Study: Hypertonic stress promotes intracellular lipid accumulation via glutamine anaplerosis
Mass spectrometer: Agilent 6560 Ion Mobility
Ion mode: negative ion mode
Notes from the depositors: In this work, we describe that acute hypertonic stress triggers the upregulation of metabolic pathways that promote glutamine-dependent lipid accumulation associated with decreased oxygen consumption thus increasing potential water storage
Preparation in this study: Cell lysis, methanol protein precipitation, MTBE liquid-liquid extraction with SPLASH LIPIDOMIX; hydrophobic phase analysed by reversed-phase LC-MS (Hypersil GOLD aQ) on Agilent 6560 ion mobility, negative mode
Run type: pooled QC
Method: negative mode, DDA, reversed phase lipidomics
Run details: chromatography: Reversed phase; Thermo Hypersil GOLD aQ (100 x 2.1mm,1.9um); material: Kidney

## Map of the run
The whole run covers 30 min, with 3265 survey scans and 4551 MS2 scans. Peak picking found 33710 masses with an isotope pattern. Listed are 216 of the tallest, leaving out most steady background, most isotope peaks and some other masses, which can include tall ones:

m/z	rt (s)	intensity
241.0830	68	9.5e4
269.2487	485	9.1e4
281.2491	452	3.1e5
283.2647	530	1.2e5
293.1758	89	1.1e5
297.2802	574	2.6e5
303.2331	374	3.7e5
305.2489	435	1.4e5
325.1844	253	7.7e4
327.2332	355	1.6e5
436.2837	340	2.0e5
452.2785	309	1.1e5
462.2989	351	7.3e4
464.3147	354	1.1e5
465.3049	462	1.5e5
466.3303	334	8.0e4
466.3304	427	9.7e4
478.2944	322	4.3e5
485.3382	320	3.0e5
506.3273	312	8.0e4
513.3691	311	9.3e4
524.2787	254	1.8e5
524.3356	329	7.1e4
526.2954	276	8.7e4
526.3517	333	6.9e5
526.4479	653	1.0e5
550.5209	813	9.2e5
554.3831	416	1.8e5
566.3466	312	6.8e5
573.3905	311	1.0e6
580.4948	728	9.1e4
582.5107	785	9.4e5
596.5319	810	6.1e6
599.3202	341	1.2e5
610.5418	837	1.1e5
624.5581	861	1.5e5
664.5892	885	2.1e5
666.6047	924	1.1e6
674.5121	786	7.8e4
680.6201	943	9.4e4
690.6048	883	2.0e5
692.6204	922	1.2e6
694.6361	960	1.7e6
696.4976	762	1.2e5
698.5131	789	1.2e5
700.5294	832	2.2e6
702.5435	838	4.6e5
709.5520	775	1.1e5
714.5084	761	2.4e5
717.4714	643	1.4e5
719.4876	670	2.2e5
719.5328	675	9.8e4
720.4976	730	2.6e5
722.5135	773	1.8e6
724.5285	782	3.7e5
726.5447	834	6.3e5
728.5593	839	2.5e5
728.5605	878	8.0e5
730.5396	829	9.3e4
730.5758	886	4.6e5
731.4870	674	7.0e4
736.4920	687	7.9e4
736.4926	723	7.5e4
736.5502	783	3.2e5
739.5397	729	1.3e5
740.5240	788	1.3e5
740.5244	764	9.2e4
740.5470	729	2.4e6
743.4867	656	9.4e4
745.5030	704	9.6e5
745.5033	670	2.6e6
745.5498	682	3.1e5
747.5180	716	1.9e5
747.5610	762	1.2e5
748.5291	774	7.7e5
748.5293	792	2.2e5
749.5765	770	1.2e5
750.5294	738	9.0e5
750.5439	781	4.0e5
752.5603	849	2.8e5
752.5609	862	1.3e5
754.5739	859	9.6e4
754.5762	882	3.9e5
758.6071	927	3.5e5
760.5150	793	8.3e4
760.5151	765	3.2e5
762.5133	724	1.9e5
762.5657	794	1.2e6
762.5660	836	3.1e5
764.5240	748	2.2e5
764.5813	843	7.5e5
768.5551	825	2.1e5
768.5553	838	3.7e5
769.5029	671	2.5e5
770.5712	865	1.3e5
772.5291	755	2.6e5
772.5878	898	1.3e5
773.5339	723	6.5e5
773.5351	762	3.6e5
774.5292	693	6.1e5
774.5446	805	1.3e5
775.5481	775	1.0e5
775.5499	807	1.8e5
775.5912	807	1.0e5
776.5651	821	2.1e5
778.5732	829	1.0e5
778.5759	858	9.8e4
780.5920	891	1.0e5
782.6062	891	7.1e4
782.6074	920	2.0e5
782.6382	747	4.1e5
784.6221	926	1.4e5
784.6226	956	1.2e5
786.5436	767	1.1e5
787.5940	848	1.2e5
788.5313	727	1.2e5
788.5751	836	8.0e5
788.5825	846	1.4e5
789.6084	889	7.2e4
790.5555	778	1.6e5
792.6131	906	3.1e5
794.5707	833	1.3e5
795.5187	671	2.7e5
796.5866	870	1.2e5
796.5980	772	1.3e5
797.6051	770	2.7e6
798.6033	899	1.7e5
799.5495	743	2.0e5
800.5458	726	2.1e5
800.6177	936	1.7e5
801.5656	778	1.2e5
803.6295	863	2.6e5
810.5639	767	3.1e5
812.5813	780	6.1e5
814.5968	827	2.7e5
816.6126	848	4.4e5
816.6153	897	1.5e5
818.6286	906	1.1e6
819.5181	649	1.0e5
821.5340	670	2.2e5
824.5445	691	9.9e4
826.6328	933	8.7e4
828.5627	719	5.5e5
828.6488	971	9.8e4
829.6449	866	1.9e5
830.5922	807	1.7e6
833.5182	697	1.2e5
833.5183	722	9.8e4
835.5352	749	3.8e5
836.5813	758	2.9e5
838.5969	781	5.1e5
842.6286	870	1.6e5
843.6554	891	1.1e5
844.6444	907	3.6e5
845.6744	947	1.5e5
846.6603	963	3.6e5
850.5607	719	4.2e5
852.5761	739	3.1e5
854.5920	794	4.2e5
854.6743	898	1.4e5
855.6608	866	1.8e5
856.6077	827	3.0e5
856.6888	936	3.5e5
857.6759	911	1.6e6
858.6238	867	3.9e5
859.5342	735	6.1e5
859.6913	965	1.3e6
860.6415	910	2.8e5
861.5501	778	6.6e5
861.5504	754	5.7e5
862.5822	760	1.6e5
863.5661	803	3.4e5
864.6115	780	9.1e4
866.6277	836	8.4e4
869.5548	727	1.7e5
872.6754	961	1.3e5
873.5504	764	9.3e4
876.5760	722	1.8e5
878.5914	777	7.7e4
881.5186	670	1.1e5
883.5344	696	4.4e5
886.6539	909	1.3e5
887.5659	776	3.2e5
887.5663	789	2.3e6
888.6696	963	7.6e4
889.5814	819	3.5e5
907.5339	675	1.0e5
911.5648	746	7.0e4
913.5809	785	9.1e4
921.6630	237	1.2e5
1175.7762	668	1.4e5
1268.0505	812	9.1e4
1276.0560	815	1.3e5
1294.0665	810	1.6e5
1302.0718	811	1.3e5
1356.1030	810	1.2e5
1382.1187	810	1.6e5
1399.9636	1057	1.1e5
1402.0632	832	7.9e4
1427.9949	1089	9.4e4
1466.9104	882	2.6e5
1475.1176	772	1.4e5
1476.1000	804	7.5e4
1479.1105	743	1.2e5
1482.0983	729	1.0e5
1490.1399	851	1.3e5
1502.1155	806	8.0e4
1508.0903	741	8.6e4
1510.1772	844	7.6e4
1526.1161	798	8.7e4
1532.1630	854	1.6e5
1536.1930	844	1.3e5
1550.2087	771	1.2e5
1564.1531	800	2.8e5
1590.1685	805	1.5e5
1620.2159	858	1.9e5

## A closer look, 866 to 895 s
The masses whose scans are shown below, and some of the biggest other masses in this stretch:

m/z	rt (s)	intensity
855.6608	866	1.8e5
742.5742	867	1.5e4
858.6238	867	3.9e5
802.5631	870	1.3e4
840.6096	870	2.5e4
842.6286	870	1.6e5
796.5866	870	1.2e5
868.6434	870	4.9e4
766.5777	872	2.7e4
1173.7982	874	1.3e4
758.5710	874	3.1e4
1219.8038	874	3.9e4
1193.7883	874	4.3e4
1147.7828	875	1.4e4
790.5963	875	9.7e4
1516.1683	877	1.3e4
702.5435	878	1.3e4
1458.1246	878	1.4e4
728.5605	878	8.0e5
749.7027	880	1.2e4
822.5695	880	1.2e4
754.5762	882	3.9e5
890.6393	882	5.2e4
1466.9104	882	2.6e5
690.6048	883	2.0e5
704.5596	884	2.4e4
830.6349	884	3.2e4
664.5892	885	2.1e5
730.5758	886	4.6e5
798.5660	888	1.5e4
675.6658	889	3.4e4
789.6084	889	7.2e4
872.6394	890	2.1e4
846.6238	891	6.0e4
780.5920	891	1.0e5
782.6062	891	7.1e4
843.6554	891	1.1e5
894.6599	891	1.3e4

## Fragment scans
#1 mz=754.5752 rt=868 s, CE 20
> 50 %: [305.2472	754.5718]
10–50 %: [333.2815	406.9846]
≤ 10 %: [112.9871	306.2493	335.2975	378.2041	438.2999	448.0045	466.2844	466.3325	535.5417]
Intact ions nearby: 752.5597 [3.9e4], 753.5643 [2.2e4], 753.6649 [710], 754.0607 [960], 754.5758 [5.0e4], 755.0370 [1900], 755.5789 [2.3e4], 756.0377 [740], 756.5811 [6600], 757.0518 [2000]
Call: Formula: undetermined. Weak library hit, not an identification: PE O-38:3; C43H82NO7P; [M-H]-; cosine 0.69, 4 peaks.

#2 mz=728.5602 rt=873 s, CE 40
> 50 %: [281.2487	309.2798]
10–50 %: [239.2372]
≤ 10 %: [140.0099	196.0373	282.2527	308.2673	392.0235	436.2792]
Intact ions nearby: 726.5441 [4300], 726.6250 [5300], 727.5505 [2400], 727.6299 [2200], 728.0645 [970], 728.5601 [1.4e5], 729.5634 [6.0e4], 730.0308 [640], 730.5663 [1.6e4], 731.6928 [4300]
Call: Lipid PE O-36:2 (C41H80NO7P, [M-H]-); chains and positions are not fixed. (p = 0.95).
Assigned peaks: 309.2798 C20H37O2- | 281.2487 C18H33O2- | 239.2372 C16H31O- | 196.0373 C5H11NO5P-

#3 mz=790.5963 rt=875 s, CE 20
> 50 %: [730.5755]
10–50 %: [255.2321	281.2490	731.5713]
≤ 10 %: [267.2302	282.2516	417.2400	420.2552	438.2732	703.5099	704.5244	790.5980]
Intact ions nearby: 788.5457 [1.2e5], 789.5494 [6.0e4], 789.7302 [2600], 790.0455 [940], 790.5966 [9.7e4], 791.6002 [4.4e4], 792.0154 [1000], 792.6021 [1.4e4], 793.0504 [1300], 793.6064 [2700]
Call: C43H85NO9P-; most likely C42H84NO7P as [M+HCOO]-. No structure assigned. (p = 0.94).
Assigned peaks: 790.5980 C43H85NO9P- (precursor) | 730.5755 C41H81NO7P- (C2H4O2 lost) | 255.2321 C16H31O2-

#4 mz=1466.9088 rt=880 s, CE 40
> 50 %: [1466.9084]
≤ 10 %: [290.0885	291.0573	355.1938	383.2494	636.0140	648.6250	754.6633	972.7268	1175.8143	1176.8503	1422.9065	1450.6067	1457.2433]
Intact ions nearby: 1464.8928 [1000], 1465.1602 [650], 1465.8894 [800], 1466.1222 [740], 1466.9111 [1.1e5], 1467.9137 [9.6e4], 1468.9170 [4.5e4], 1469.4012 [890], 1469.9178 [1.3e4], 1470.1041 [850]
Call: Ion formula probably C73H132N3O26-. (p = 0.51).
Candidates for C73H133N3O26 [M-H]-, with the chance of each: GM2 d18:1/24:0, CCCCCCCCCCCCCC=CC(O)C(COC1OC(CO)C(OC2OC(CO)C(OC3OC(CO)C(O)C(O)C3NC(C)=O)C(OC3(C(=O)O)CC(O)C(NC(C)=O)C(C(O)C(O)CO)O3)C2O)C(O)C1O)NC(=O)CCCCCCCCCCCCCCCCCCCCCCC: 0.34 | GM2 d20:0/22:1, CCCCCCCCC=CCCCCCCCCCCCC(=O)NC(COC1OC(CO)C(OC2OC(CO)C(OC3OC(CO)C(O)C(O)C3NC(C)=O)C(OC3(C(=O)O)CC(O)C(NC(C)=O)C(C(O)C(O)CO)O3)C2O)C(O)C1O)C(O)CCCCCCCCCCCCCCCCC: 0.05 | GM2 d18:0/24:1, CCCCCCCCC=CCCCCCCCCCCCCCC(=O)NC(COC1OC(CO)C(OC2OC(CO)C(OC3OC(CO)C(O)C(O)C3NC(C)=O)C(OC3(C(=O)O)CC(O)C(NC(C)=O)C(C(O)C(O)CO)O3)C2O)C(O)C1O)C(O)CCCCCCCCCCCCCCC: 0.04 | CCCCCCCCCCCCCC=CC(O)C(COC1OC(CO)C(OC2OC(CO)C(OC3OC(COC4(C(=O)O)CC(O)C(NC(C)=O)C(C(O)C(O)CO)O4)C(O)C(O)C3NC(C)=O)C(O)C2O)C(O)C1O)NC(=O)CCCCCCCCCCCCCCCCCCCCCCC: 0.04 | something else: 0.53
Assigned peaks: 1466.9084 C73H132N3O26- (precursor) | 972.7268 C49H102N3O15- | 383.2494 C27H31N2-

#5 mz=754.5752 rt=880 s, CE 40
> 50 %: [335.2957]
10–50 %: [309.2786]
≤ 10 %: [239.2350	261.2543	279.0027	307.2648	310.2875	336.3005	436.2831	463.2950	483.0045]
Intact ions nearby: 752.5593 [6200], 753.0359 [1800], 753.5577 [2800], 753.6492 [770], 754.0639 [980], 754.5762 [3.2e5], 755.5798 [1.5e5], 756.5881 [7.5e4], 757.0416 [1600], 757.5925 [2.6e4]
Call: C43H81NO7P-; most likely C43H82NO7P as [M-H]-. No structure assigned. (p = 0.92). Likely class: Glycerophospholipids.
Assigned peaks: 436.2831 C21H43NO6P- | 335.2957 C22H39O2- | 309.2786 C20H37O2-

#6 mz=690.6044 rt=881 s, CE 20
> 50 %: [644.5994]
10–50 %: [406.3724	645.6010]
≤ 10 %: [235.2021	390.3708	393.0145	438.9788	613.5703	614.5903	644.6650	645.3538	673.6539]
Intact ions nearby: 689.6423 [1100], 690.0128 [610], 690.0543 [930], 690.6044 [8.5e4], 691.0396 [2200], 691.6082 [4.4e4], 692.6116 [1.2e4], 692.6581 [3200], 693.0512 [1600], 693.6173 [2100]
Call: Ion formula probably C43H80NO5-. This scan alone may not settle the call.

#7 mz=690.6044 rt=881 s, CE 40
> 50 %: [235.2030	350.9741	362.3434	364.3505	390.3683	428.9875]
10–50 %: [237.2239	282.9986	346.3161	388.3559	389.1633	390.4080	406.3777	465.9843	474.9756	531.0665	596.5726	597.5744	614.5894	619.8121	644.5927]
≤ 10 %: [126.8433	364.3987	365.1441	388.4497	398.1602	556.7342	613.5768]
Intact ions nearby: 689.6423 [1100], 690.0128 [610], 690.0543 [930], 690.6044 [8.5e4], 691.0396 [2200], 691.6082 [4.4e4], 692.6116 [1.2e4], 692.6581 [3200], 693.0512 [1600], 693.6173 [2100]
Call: Ion formula probably C43H80NO5-. Much of the strong signal is not assigned to this ion.

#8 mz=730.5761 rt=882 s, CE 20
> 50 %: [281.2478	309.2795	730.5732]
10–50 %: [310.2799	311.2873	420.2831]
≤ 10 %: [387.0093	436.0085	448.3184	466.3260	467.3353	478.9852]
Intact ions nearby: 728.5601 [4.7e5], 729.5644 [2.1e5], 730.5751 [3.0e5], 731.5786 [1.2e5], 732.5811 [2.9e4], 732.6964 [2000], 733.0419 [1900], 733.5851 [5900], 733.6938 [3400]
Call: C41H81NO7P-; most likely C41H82NO7P as [M-H]-. No structure assigned. (p = 0.97). Likely class: Glycerophospholipids.
Assigned peaks: 730.5732 C41H81NO7P- (precursor) | 309.2795 C20H37O2- | 281.2478 C18H33O2-

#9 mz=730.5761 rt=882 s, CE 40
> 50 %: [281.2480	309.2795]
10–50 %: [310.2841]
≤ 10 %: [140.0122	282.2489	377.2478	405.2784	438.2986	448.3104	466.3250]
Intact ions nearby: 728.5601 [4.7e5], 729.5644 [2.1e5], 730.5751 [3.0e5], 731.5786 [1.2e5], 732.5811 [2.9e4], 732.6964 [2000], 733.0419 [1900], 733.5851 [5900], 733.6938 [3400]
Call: Formula: undetermined. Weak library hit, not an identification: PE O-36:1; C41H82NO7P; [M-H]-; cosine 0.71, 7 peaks.

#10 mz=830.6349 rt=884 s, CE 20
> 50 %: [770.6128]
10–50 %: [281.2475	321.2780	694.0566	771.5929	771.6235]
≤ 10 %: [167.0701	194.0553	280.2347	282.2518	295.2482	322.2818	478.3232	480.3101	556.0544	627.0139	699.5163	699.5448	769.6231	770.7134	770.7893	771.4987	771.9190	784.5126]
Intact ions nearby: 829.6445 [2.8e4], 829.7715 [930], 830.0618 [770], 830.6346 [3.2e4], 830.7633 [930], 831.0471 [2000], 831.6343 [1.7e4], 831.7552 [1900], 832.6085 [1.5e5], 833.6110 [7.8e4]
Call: Probably HexCer 38:1;O3, C44H85NO9, as [M+CH3COO]-. (p = 0.75).
Assigned peaks: 770.6128 C44H84NO9- (C2H4O2 lost) | 699.5163 C43H71O7- | 321.2780 C21H37O2- | 281.2475 C18H33O2- | 167.0701 C9H11O3-

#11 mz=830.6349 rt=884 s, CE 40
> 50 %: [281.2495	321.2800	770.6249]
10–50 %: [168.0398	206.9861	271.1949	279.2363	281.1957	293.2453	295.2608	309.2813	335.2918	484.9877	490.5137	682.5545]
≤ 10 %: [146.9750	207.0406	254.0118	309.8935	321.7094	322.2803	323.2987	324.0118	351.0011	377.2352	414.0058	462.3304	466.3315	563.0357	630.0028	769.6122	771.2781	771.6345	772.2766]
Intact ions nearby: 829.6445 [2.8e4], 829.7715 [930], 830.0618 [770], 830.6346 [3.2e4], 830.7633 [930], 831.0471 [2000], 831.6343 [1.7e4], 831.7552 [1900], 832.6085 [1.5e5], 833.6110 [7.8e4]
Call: Ion formula probably C46H88NO11-. This scan alone may not settle the call.

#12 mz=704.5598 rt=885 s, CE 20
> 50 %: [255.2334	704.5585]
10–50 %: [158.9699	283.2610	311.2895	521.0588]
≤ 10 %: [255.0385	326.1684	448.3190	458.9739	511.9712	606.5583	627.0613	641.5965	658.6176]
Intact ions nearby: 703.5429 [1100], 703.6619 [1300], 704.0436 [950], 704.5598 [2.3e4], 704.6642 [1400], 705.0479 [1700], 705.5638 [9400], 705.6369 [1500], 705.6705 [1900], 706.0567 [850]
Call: Ion formula probably C39H79NO7P-.

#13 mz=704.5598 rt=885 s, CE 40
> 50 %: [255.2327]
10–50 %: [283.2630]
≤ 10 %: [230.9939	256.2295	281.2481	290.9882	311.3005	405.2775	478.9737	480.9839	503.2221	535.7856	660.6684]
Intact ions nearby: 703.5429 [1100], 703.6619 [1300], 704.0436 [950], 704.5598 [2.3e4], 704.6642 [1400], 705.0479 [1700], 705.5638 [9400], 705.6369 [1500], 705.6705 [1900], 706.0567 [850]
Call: A weak lead: PE O-34:0, C39H80NO7P, [M-H]-. (p = 0.51).
Assigned peaks: 405.2775 C21H42O5P- | 283.2630 C18H35O2- | 255.2327 C16H31O2-

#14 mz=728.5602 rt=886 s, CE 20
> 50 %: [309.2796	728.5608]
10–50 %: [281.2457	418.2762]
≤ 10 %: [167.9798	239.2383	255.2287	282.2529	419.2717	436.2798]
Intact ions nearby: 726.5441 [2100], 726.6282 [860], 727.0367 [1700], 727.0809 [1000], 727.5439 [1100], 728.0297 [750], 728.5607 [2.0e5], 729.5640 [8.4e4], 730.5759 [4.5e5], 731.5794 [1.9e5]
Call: Formula: undetermined. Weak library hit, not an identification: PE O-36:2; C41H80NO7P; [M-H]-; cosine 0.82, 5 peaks.

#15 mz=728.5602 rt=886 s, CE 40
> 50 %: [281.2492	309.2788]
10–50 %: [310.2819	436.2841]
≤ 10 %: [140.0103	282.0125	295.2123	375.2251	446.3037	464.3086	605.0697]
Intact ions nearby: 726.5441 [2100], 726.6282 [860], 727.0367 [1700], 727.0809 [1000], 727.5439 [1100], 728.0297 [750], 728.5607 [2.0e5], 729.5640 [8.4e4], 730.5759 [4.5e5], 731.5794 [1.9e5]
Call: C41H80NO7P, seen as [M-H]-: PE O-36:2.
Assigned peaks: 446.3037 C23H45NO5P- | 309.2788 C20H37O2-

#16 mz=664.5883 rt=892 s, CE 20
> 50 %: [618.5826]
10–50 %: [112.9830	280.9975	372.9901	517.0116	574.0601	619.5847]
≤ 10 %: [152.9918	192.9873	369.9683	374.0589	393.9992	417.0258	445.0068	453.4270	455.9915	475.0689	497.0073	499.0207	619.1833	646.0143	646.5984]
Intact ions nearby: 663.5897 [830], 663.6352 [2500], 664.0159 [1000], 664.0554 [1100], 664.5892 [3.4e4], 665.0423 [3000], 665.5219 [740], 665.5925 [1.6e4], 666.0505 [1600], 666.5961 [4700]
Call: Ion formula probably C41H78NO5-.

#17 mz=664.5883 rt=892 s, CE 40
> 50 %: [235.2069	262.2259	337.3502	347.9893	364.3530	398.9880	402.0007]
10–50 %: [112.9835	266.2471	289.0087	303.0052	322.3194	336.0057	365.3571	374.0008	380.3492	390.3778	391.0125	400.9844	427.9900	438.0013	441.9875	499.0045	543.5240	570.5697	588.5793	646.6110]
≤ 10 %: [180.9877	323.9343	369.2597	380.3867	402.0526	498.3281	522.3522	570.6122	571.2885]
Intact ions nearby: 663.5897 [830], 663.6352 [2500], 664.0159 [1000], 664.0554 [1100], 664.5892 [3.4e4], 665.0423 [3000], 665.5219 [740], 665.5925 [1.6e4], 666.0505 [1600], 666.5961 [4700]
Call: Ion formula probably C41H78NO5-. Much of the strong signal is not assigned to this ion.

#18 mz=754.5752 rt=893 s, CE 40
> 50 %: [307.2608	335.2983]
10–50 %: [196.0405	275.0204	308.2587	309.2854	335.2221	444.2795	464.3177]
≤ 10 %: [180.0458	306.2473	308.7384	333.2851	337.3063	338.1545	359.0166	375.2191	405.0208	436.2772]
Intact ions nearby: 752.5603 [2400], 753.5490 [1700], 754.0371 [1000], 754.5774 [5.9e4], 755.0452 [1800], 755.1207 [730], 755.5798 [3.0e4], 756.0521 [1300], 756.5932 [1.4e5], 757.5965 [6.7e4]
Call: Ion formula probably C43H81NO7P-. This ion alone may not settle the call.

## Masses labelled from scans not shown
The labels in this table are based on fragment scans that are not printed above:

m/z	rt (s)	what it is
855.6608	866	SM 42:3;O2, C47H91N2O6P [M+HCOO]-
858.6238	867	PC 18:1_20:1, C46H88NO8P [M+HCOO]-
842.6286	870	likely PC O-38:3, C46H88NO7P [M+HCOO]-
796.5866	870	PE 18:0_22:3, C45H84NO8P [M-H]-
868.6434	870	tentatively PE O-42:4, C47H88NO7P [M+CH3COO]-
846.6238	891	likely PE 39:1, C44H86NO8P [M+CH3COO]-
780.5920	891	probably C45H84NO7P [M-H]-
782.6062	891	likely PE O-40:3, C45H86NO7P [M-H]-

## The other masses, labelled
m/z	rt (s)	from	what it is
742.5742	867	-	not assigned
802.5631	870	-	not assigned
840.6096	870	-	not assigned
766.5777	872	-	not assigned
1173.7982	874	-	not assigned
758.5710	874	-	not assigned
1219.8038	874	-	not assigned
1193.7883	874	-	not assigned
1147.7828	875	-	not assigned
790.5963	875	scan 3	probably C42H84NO7P [M+HCOO]-
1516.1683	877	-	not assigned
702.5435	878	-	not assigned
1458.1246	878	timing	probably [2M-H]- of the molecule that gives 728.5605 (PE O-36:2)
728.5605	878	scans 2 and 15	PE O-36:2, C41H80NO7P [M-H]-
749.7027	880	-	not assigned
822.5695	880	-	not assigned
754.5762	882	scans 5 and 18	probably C43H82NO7P [M-H]-
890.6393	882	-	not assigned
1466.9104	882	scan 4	tentatively C73H132N3O26-
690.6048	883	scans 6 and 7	tentatively C43H80NO5-
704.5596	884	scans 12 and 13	tentatively PE O-34:0, C39H80NO7P [M-H]-
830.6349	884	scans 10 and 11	likely HexCer 38:1;O3, C44H85NO9 [M+CH3COO]-
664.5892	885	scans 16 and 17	tentatively C41H78NO5-
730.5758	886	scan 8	probably C41H82NO7P [M-H]-
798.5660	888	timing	probably [M-H+HCOONa]- of the molecule that gives 730.5758 (C41H82NO7P)
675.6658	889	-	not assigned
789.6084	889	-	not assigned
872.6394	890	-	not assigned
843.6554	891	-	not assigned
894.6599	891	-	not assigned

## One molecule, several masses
- At 878 s, 2 masses probably come from one molecule, PE O-36:2 (C41H80NO7P): 728.5605 [M-H]- and 1458.1246 [2M-H]-.
- At 886 s, 2 masses probably come from one molecule, C41H82NO7P: 730.5758 [M-H]- and 798.5660 [M-H+HCOONa]-.